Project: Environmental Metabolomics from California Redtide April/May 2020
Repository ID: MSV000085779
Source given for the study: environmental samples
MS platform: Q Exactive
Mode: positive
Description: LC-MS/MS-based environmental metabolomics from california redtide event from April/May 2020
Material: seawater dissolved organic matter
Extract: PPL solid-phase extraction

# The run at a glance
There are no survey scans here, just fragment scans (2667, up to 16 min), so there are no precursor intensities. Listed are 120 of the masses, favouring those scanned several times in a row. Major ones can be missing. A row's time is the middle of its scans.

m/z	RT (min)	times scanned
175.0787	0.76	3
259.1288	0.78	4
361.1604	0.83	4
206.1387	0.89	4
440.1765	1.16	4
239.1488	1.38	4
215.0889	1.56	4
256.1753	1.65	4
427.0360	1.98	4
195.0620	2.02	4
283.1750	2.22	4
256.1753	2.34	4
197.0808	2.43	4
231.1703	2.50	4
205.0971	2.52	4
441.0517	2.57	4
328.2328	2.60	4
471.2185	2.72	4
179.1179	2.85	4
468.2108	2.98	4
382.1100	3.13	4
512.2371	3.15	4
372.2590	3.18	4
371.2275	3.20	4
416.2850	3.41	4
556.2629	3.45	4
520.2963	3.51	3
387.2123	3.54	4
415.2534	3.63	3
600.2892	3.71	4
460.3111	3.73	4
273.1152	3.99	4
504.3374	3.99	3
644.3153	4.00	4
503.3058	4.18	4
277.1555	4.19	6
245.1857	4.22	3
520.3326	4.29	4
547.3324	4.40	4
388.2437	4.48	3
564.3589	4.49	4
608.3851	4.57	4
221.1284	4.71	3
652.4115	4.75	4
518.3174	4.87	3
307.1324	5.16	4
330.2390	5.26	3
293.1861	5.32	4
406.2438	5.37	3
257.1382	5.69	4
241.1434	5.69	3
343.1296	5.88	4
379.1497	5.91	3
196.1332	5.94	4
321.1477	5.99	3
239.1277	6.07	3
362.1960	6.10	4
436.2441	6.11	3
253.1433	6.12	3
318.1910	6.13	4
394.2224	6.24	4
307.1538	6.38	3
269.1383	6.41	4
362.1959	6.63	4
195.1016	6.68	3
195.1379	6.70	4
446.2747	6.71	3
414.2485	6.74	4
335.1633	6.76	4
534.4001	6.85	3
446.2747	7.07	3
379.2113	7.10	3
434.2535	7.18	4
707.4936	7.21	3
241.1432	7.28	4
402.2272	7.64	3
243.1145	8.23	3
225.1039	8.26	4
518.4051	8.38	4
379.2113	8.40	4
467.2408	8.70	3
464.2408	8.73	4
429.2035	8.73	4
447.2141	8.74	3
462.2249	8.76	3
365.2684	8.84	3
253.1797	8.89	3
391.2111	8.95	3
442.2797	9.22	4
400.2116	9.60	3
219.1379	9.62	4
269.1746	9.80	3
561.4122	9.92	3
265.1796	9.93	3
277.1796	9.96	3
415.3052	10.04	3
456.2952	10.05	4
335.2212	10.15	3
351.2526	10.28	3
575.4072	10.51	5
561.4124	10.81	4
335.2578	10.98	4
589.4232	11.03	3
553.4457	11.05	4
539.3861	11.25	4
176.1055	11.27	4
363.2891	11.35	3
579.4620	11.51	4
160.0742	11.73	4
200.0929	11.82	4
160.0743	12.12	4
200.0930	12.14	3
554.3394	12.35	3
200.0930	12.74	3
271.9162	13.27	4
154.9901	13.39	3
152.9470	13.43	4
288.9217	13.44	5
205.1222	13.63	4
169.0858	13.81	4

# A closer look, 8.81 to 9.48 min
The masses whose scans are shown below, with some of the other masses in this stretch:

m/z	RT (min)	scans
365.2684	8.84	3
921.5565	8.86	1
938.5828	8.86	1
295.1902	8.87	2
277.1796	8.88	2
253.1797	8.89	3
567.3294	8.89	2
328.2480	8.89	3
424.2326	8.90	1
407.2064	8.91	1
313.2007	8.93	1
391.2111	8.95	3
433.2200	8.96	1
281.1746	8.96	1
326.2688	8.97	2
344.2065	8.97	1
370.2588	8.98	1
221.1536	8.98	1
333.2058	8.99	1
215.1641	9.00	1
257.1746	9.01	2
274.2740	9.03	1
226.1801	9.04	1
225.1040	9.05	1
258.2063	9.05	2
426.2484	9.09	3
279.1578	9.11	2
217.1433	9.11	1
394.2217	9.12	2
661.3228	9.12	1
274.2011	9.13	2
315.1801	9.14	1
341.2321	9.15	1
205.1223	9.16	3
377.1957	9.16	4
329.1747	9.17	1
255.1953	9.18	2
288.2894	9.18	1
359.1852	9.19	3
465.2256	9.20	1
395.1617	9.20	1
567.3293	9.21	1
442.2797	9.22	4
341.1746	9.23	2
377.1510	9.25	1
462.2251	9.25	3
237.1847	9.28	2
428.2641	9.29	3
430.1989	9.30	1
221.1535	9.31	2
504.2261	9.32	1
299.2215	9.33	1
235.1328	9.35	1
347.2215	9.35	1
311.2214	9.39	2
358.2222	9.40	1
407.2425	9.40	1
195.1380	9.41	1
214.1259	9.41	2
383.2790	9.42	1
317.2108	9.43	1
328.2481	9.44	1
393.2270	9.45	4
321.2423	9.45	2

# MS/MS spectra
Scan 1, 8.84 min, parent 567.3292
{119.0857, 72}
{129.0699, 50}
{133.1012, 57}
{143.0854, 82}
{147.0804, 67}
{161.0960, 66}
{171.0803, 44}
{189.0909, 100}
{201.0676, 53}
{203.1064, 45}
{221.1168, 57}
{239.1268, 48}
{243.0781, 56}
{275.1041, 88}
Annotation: By mass alone: 171.0803 C12H11O+, 161.0960 C11H13O+, 143.0854 C11H11+, 129.0699 C10H9+, 119.0857 C9H11+. Formula: undetermined. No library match.

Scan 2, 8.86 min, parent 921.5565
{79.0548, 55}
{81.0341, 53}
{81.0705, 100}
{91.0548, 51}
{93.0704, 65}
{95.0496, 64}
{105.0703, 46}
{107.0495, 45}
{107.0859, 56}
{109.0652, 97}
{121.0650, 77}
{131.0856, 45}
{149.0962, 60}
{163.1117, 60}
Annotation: Tentative composition C50H81O15+. (p = 0.55).
Fragment ions:
79.0548 = C6H7+
81.0341 = C5H5O+
81.0705 = C6H9+
91.0548 = C7H7+
93.0704 = C7H9+
95.0496 = C6H7O+
105.0703 = C8H9+
107.0495 = C7H7O+
107.0859 = C8H11+
109.0652 = C7H9O+
121.0650 = C8H9O+
131.0856 = C10H11+
149.0962 = C10H13O+
163.1117 = C11H15O+

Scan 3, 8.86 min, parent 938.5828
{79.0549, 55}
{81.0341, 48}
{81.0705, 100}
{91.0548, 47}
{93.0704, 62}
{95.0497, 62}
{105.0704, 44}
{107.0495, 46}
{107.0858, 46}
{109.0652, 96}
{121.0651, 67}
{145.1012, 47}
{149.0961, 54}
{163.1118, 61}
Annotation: Likely formula C50H80O15 ([M+NH4]+, ion C50H84NO15+). (p = 0.82).
Fragment ions:
79.0549 = C6H7+
81.0341 = C5H5O+
81.0705 = C6H9+
91.0548 = C7H7+
93.0704 = C7H9+
95.0497 = C6H7O+
105.0704 = C8H9+
107.0495 = C7H7O+
107.0858 = C8H11+
109.0652 = C7H9O+
121.0651 = C8H9O+
145.1012 = C11H13+
149.0961 = C10H13O+
163.1118 = C11H15O+

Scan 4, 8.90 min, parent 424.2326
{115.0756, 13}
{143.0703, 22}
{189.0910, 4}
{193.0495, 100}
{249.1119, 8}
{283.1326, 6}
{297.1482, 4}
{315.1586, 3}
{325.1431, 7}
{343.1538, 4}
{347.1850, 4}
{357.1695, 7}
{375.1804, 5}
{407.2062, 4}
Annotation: Likely formula C22H30O7 ([M+NH4]+, ion C22H34NO7+). (p = 0.94).
Fragment ions:
115.0756 = C6H11O2+
143.0703 = C7H11O3+
193.0495 = C10H9O4+
249.1119 = C14H17O4+
325.1431 = C20H21O4+
343.1538 = C20H23O5+
347.1850 = C20H27O5+ (C2H7NO2 lost)
357.1695 = C21H25O5+
375.1804 = C21H27O6+
407.2062 = C22H31O7+ (NH3 lost)

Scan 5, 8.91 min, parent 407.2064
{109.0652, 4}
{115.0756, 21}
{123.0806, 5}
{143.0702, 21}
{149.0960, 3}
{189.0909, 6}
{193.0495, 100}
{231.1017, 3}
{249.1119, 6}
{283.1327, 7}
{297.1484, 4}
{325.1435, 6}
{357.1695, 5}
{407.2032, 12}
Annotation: Appears at about the same time as scan 4, and the two masses fit one molecule, C22H30O7, as [M+NH4]+ there and [M+H]+ here. The ion is then C22H31O7+.
Fragment ions:
115.0756 = C6H11O2+
143.0702 = C7H11O3+
189.0909 = C12H13O2+
193.0495 = C10H9O4+
249.1119 = C14H17O4+
325.1435 = C20H21O4+
357.1695 = C21H25O5+
407.2032 = C22H31O7+ (precursor)

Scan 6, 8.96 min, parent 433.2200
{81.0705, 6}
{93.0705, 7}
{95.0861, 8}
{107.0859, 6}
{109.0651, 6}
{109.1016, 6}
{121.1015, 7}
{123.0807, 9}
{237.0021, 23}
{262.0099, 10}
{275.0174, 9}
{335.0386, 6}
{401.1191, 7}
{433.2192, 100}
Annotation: Likely formula C22H34O7 ([M+Na]+, ion C22H34NaO7+). This ion alone may not settle the call. (p = 0.79).
Fragment ions:
81.0705 = C6H9+
93.0705 = C7H9+
95.0861 = C7H11+
107.0859 = C8H11+
109.0651 = C7H9O+
109.1016 = C8H13+
433.2192 = C22H34NaO7+ (precursor)

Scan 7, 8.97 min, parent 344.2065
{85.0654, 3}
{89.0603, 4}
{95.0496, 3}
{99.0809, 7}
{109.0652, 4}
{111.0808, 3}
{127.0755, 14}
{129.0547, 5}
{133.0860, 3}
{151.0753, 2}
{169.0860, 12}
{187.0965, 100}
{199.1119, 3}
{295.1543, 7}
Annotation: Composition C17H30NO6+; not identified further. (p = 1.00).
Fragment ions:
89.0603 = C4H9O2+
99.0809 = C6H11O+
127.0755 = C7H11O2+
129.0547 = C6H9O3+
169.0860 = C9H13O3+
187.0965 = C9H15O4+
295.1543 = C16H23O5+

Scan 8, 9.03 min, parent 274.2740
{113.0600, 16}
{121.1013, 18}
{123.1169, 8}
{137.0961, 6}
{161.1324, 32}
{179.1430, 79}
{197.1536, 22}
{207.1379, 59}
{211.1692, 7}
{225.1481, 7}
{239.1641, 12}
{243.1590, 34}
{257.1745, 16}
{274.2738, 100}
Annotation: Tentative composition C16H36NO2+. The call may need more than this one scan. Some main peaks are unassigned, so the spectrum may be mixed.

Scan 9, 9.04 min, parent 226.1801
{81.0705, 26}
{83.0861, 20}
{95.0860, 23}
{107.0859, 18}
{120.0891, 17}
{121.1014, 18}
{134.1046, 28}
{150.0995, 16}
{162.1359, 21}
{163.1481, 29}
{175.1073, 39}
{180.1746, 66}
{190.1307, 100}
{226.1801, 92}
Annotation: Likely formula C13H23NO2 ([M+H]+, ion C13H24NO2+).

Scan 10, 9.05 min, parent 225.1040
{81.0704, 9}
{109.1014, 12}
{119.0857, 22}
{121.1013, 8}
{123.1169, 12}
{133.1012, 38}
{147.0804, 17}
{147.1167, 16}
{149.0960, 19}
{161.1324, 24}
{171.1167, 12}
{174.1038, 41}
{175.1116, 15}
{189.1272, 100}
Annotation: Tentative composition C13H18ClO+. (p = 0.64).
Fragment ions:
81.0704 = C6H9+
109.1014 = C8H13+
119.0857 = C9H11+
123.1169 = C9H15+
147.0804 = C10H11O+ (C3H7Cl lost)
147.1167 = C11H15+ (C2H3ClO lost)
149.0960 = C10H13O+ (C3H5Cl lost)
161.1324 = C12H17+ (CHClO lost)
171.1167 = C13H15+
175.1116 = C12H15O+ (CH3Cl lost)
189.1272 = C13H17O+ (HCl lost)

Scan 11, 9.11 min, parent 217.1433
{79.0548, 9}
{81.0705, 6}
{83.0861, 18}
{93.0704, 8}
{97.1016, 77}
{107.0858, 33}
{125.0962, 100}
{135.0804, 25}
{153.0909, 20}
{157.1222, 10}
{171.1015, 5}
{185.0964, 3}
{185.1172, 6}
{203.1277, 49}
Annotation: [M+H]+ of C11H20O4, probably Dimethyl azelate, COC(=O)CCCCCCCC(=O)OC. (p = 0.71). Likely class: Fatty Acyls.
Possible structures for C11H20O4 [M+H]+ (probability):
71% Dimethyl azelate, COC(=O)CCCCCCCC(=O)OC
4% 10-Methoxy-10-oxodecanoic acid, COC(=O)CCCCCCCCC(=O)O
25% something else
Fragment ions:
79.0548 = C6H7+
81.0705 = C6H9+
83.0861 = C6H11+
93.0704 = C7H9+
97.1016 = C7H13+
107.0858 = C8H11+
125.0962 = C8H13O+ (C3H8O3 lost)
135.0804 = C9H11O+
153.0909 = C9H13O2+
157.1222 = C9H17O2+ from *CCCCCCCC(=O)OC
171.1015 = C9H15O3+ (C2H6O lost)
185.1172 = C10H17O3+ (CH4O lost)
203.1277 = C10H19O4+ (CH2 lost)

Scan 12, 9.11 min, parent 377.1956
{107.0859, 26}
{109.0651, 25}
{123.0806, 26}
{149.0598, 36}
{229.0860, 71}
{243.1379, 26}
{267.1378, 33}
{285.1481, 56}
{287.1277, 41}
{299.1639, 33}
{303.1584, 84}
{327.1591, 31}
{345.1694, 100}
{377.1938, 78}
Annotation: Mass differences fit CH4O to 345.1694. By mass alone: 109.0651 C7H9O+, 107.0859 C8H11+. Formula: undetermined. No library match.

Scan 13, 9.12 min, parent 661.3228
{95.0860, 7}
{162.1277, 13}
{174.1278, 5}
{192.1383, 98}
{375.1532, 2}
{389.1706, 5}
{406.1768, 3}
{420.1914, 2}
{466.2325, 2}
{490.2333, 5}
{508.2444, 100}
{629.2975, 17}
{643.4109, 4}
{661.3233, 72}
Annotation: Tentative composition C36H45N4O8+. (p = 0.51).
Fragment ions:
95.0860 = C7H11+
162.1277 = C11H16N+
174.1278 = C12H16N+
192.1383 = C12H18NO+
389.1706 = C20H25N2O6+
490.2333 = C28H32N3O5+
508.2444 = C28H34N3O6+
629.2975 = C35H41N4O7+ (CH4O lost)
661.3233 = C36H45N4O8+ (precursor)

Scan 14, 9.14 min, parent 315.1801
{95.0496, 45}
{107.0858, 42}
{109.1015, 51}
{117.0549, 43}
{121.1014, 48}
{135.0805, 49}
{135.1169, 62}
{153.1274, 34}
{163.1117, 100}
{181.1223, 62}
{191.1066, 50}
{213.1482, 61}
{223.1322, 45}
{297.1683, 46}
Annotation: Likely formula C16H26O6 ([M+H]+, ion C16H27O6+). (p = 0.85).
Fragment ions:
95.0496 = C6H7O+
107.0858 = C8H11+
109.1015 = C8H13+
117.0549 = C5H9O3+
135.0805 = C9H11O+
135.1169 = C10H15+
153.1274 = C10H17O+
163.1117 = C11H15O+
181.1223 = C11H17O2+
213.1482 = C12H21O3+

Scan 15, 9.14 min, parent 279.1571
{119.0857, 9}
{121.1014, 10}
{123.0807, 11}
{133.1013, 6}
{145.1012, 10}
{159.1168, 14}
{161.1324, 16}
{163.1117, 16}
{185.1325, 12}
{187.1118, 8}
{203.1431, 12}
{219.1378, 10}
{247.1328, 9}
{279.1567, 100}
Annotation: By mass alone: 163.1117 C11H15O+, 161.1324 C12H17+. Candidate ion formulas, none certain: C14H24NaO4+, score 0.10. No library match.

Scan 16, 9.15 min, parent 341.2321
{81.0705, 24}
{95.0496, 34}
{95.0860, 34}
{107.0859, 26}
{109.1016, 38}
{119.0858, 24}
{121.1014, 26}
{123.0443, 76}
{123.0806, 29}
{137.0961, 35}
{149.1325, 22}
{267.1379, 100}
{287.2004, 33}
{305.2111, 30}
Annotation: Likely formula C19H32O5 ([M+H]+, ion C19H33O5+). (p = 0.84).
Fragment ions:
81.0705 = C6H9+
95.0496 = C6H7O+
95.0860 = C7H11+
107.0859 = C8H11+
109.1016 = C8H13+
119.0858 = C9H11+
123.0443 = C7H7O2+
137.0961 = C9H13O+
149.1325 = C11H17+
287.2004 = C19H27O2+ (3 H2O lost)
305.2111 = C19H29O3+ (2 H2O lost)

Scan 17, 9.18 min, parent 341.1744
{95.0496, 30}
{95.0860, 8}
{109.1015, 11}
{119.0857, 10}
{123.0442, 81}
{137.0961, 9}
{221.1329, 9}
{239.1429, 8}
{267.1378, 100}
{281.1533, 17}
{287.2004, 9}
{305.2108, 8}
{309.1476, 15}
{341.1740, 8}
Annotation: Composition C21H25O4+; not identified further. (p = 0.98).
Fragment ions:
95.0496 = C6H7O+
95.0860 = C7H11+
109.1015 = C8H13+
119.0857 = C9H11+
123.0442 = C7H7O2+
137.0961 = C9H13O+
221.1329 = C17H17+
239.1429 = C17H19O+
267.1378 = C18H19O2+ (C3H6O2 lost)
281.1533 = C19H21O2+ (C2H4O2 lost)
341.1740 = C21H25O4+ (precursor)

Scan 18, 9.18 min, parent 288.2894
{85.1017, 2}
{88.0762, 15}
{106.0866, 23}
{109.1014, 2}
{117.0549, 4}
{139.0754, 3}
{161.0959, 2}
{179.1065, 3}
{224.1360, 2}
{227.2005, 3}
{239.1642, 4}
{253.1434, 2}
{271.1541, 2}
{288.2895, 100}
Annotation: Composition C17H38NO2+; not identified further. (p = 0.99).
Fragment ions:
85.1017 = C6H13+
88.0762 = C4H10NO+
106.0866 = C4H12NO2+
109.1014 = C8H13+
288.2895 = C17H38NO2+ (precursor)

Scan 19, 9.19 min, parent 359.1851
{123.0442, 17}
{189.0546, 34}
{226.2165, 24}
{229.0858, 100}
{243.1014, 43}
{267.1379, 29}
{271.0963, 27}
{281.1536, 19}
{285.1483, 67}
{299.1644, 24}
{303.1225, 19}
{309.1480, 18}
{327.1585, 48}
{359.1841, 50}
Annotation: Composition C21H27O5+; not identified further. (p = 1.00).
Fragment ions:
123.0442 = C7H7O2+
189.0546 = C11H9O3+
229.0858 = C14H13O3+
243.1014 = C15H15O3+
267.1379 = C18H19O2+ (C3H8O3 lost)
271.0963 = C16H15O4+ (C5H12O lost)
281.1536 = C19H21O2+ (C2H6O3 lost)
285.1483 = C18H21O3+ (C3H6O2 lost)
299.1644 = C19H23O3+ (C2H4O2 lost)
303.1225 = C17H19O5+ (C4H8 lost)
309.1480 = C20H21O3+
327.1585 = C20H23O4+ (CH4O lost)
359.1841 = C21H27O5+ (precursor)

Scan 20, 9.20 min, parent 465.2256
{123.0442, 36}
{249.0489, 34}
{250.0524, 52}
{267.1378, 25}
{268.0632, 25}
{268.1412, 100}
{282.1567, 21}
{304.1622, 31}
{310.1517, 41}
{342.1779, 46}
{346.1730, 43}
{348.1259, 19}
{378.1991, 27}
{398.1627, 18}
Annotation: By mass alone: 123.0442 C7H7O2+. Formula: undetermined. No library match.

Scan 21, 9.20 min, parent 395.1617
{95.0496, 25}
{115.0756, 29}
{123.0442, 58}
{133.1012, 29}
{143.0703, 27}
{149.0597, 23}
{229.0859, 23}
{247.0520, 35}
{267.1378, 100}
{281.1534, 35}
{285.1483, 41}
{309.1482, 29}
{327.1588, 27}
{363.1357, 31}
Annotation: Reads as calcium adduct ion (CaC18H29NO6+). (p = 0.57)

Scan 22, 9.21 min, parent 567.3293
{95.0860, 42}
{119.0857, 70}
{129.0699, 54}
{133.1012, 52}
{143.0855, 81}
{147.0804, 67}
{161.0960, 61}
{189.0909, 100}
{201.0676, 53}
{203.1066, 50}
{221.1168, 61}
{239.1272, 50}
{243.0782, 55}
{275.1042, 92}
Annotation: By mass alone: 161.0960 C11H13O+, 143.0855 C11H11+, 129.0699 C10H9+, 119.0857 C9H11+, 95.0860 C7H11+. Formula: undetermined. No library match.

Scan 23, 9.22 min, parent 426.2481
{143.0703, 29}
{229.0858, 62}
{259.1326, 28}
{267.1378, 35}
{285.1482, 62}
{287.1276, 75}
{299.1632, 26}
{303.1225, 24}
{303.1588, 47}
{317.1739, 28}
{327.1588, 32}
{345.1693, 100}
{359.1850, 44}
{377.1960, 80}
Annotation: Likely formula C22H32O7 ([M+NH4]+, ion C22H36NO7+). (p = 0.99).
Fragment ions:
143.0703 = C7H11O3+
229.0858 = C14H13O3+
327.1588 = C20H23O4+
345.1693 = C20H25O5+
359.1850 = C21H27O5+
377.1960 = C21H29O6+

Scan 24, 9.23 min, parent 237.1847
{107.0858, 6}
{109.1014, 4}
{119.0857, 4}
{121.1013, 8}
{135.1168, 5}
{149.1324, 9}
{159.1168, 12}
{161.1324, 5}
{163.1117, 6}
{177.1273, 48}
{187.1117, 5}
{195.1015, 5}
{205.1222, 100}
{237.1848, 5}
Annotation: Composition C15H25O2+; not identified further. Some main peaks are unassigned, so the spectrum may be mixed.

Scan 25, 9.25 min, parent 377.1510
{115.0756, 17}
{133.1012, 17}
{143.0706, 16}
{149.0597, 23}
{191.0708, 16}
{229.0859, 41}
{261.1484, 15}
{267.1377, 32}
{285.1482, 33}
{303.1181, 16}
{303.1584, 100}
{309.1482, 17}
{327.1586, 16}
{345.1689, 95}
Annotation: Reads as calcium adduct ion (CaC18H27NO5+). (p = 0.61)

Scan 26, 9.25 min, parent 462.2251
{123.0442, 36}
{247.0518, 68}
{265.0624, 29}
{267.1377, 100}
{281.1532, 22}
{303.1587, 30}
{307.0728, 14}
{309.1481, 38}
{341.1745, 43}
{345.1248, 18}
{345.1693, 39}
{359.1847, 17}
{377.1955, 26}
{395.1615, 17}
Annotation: By mass alone: 123.0442 C7H7O2+. Formula: undetermined. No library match.

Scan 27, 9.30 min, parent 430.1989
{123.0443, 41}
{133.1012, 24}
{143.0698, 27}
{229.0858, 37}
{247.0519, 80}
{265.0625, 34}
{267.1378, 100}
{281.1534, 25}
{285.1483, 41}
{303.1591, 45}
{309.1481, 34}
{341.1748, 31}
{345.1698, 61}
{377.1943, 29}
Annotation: By mass alone: 123.0443 C7H7O2+. Formula: undetermined. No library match.

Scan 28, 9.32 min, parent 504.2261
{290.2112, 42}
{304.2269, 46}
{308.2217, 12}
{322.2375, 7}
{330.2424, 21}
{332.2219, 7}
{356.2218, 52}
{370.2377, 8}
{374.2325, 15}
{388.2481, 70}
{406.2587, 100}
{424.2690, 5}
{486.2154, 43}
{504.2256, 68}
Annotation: Composition C23H38NO9S+; not identified further. (p = 0.93).
Fragment ions:
290.2112 = C18H28NO2+
304.2269 = C19H30NO2+
308.2217 = C18H30NO3+
322.2375 = C19H32NO3+
330.2424 = C21H32NO2+
332.2219 = C20H30NO3+
356.2218 = C22H30NO3+
374.2325 = C22H32NO4+
406.2587 = C23H36NO5+ (H2O4S lost)
424.2690 = C23H38NO6+ (SO3 lost)
486.2154 = C23H36NO8S+ (H2O lost)
504.2256 = C23H38NO9S+ (precursor)

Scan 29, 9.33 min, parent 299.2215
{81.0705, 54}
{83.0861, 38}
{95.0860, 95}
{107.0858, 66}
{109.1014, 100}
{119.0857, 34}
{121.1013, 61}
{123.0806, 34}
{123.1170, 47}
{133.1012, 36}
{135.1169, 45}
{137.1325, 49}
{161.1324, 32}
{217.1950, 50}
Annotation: Likely formula C17H30O4 ([M+H]+, ion C17H31O4+). (p = 0.83).
Fragment ions:
81.0705 = C6H9+
83.0861 = C6H11+
95.0860 = C7H11+
107.0858 = C8H11+
109.1014 = C8H13+
119.0857 = C9H11+
123.1170 = C9H15+
135.1169 = C10H15+
137.1325 = C10H17+
161.1324 = C12H17+
217.1950 = C16H25+

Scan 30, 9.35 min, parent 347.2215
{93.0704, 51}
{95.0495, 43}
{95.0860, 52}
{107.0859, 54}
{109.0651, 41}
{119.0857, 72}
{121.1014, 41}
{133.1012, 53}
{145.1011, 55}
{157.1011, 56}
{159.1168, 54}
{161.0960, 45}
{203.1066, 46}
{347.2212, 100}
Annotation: Likely formula C21H30O4 ([M+H]+, ion C21H31O4+). (p = 0.82).
Fragment ions:
93.0704 = C7H9+
95.0495 = C6H7O+
95.0860 = C7H11+
107.0859 = C8H11+
109.0651 = C7H9O+
119.0857 = C9H11+
145.1011 = C11H13+
157.1011 = C12H13+
159.1168 = C12H15+
161.0960 = C11H13O+
203.1066 = C13H15O2+
347.2212 = C21H31O4+ (precursor)

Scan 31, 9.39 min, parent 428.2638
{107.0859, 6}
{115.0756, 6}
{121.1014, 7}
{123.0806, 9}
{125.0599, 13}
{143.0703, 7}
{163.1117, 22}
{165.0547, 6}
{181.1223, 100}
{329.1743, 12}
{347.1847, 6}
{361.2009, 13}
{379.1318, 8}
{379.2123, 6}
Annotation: Likely formula C22H34O7 ([M+NH4]+, ion C22H38NO7+). (p = 0.86).
Fragment ions:
107.0859 = C8H11+
115.0756 = C6H11O2+
125.0599 = C7H9O2+
143.0703 = C7H11O3+
163.1117 = C11H15O+
165.0547 = C9H9O3+
181.1223 = C11H17O2+
329.1743 = C20H25O4+
347.1847 = C20H27O5+
361.2009 = C21H29O5+
379.2123 = C21H31O6+

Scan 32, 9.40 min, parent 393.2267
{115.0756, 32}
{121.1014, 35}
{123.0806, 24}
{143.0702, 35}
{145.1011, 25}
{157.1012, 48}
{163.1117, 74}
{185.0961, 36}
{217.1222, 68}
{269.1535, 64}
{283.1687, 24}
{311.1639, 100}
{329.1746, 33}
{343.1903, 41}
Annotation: Candidate ion formulas, none certain: C22H33O6+, score 0.83. Under C22H33O6+: peaks explained: 343.1903 C21H27O4+, 329.1746 C20H25O4+, 311.1639 C20H23O3+, 283.1687 C19H23O2+, 217.1222 C14H17O2+, 185.0961 C13H13O+, 163.1117 C11H15O+, 157.1012 C12H13+, 145.1011 C11H13+, 143.0702 C7H11O3+, 115.0756 C6H11O2+. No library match.

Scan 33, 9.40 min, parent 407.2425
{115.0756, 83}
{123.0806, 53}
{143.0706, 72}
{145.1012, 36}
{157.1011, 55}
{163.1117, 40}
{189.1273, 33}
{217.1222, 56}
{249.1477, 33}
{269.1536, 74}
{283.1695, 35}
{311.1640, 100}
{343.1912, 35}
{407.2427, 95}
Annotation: Tentative composition C23H35O6+. (p = 0.86).
Fragment ions:
115.0756 = C6H11O2+
143.0706 = C7H11O3+
145.1012 = C11H13+
157.1011 = C12H13+
163.1117 = C11H15O+
189.1273 = C13H17O+
217.1222 = C14H17O2+
311.1640 = C20H23O3+
343.1912 = C21H27O4+
407.2427 = C23H35O6+ (precursor)

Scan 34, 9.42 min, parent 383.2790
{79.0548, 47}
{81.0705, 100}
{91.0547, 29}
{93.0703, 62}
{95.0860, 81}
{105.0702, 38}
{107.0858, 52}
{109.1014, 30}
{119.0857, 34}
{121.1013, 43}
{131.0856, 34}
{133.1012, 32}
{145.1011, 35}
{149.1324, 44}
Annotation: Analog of MG 18:3; mass difference +30.0106, +CH2O. (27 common, 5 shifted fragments) Likely C22H38O5, observed as [M+H]+. Treat the relationship as a lead only.
Fragment ions:
79.0548 = C6H7+
81.0705 = C6H9+
91.0547 = C7H7+
93.0703 = C7H9+
95.0860 = C7H11+
105.0702 = C8H9+
107.0858 = C8H11+
109.1014 = C8H13+
119.0857 = C9H11+
131.0856 = C10H11+
145.1011 = C11H13+
149.1324 = C11H17+

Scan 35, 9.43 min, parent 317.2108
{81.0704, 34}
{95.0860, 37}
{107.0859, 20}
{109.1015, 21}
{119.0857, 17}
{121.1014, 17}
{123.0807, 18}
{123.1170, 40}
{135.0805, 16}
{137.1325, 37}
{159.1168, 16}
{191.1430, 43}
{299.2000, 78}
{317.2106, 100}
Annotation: Likely formula C20H28O3 ([M+H]+, ion C20H29O3+). (p = 0.76).
Possible structures for C20H28O3 [M+H]+ (probability):
6% hydroxyretinoate, CC(C=CC1=C(C)C(O)CCC1(C)C)=CC=CC(C)=CC(=O)O
4% CC(C=CC=C(C)C1=CC2C(C)(C)CCCC2(C)O1)=CC(=O)O
90% something else
Fragment ions:
81.0704 = C6H9+
95.0860 = C7H11+
107.0859 = C8H11+
109.1015 = C8H13+
119.0857 = C9H11+
123.1170 = C9H15+
135.0805 = C9H11O+
137.1325 = C10H17+
159.1168 = C12H15+
191.1430 = C13H19O+
299.2000 = C20H27O2+ (H2O lost)
317.2106 = C20H29O3+ (precursor)

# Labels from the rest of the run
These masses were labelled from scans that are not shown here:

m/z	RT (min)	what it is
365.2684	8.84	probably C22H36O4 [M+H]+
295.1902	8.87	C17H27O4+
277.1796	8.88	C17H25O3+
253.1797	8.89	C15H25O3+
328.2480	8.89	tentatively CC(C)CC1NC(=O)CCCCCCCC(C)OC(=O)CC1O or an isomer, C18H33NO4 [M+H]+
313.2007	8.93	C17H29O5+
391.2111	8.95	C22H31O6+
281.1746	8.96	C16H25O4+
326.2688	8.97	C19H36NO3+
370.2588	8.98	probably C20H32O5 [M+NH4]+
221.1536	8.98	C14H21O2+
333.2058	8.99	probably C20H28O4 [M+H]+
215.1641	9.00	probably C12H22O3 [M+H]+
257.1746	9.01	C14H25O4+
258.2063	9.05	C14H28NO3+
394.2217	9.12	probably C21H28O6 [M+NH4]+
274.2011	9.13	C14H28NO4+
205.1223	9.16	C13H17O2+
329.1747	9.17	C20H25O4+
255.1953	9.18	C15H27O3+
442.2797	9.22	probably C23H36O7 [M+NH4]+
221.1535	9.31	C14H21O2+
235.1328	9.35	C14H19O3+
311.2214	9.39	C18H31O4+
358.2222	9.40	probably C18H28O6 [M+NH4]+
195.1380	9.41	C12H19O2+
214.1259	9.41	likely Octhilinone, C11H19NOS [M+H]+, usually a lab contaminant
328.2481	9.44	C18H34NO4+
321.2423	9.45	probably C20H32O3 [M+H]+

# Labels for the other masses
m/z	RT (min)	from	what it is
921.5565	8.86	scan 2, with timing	probably [M+H]+ of the molecule that gives 938.5828 (C50H80O15)
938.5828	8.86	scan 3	probably C50H80O15 [M+NH4]+
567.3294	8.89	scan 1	unknown
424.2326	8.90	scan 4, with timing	probably [M+NH4]+ of the molecule that gives 407.2064 (C22H30O7)
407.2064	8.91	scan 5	probably C22H30O7 [M+H]+
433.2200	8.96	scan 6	probably C22H34O7 [M+Na]+
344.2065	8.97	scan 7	C17H30NO6+
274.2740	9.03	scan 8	tentatively C16H36NO2+ (the spectrum may be mixed)
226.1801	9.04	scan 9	probably C13H23NO2 [M+H]+
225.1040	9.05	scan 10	tentatively C13H18ClO+
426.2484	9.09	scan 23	probably C22H32O7 [M+NH4]+
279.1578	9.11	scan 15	unknown
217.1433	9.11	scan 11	likely Dimethyl azelate, C11H20O4 [M+H]+
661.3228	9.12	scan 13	tentatively C36H45N4O8+
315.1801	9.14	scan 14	probably C16H26O6 [M+H]+
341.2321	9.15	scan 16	probably C19H32O5 [M+H]+
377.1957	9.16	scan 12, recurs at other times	unknown (perhaps background, or a peak's tail)
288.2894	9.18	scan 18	C17H38NO2+
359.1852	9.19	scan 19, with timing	probably [M+H-H2O]+ of the molecule that gives 394.2217 (C21H28O6)
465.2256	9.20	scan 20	unknown
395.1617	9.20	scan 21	probably a calcium adduct ion
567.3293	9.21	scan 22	unknown
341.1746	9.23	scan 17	C21H25O4+
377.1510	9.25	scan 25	probably a calcium adduct ion
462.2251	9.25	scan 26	unknown
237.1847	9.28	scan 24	probably C15H25O2+ (the spectrum may be mixed)
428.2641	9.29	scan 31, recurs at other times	probably C22H34O7 [M+NH4]+ (perhaps background, or a peak's tail)
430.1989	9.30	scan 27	unknown
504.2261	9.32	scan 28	C23H38NO9S+
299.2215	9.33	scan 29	probably C17H30O4 [M+H]+
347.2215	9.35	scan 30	probably C21H30O4 [M+H]+
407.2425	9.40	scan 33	tentatively C23H35O6+
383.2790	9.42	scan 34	probably C22H38O5 [M+H]+
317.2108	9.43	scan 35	probably C20H28O3 [M+H]+
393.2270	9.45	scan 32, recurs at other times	unknown (perhaps background, or a peak's tail)

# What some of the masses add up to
- At 8.86 min, 2 masses probably come from one molecule, C50H80O15: 938.5828 [M+NH4]+ and 921.5565 [M+H]+.
- At 8.91 min, 2 masses probably come from one molecule, C22H30O7: 407.2064 [M+H]+ and 424.2326 [M+NH4]+.
- At 9.12 min, 2 masses probably come from one molecule, C21H28O6: 394.2217 [M+NH4]+ and 359.1852 [M+H-H2O]+.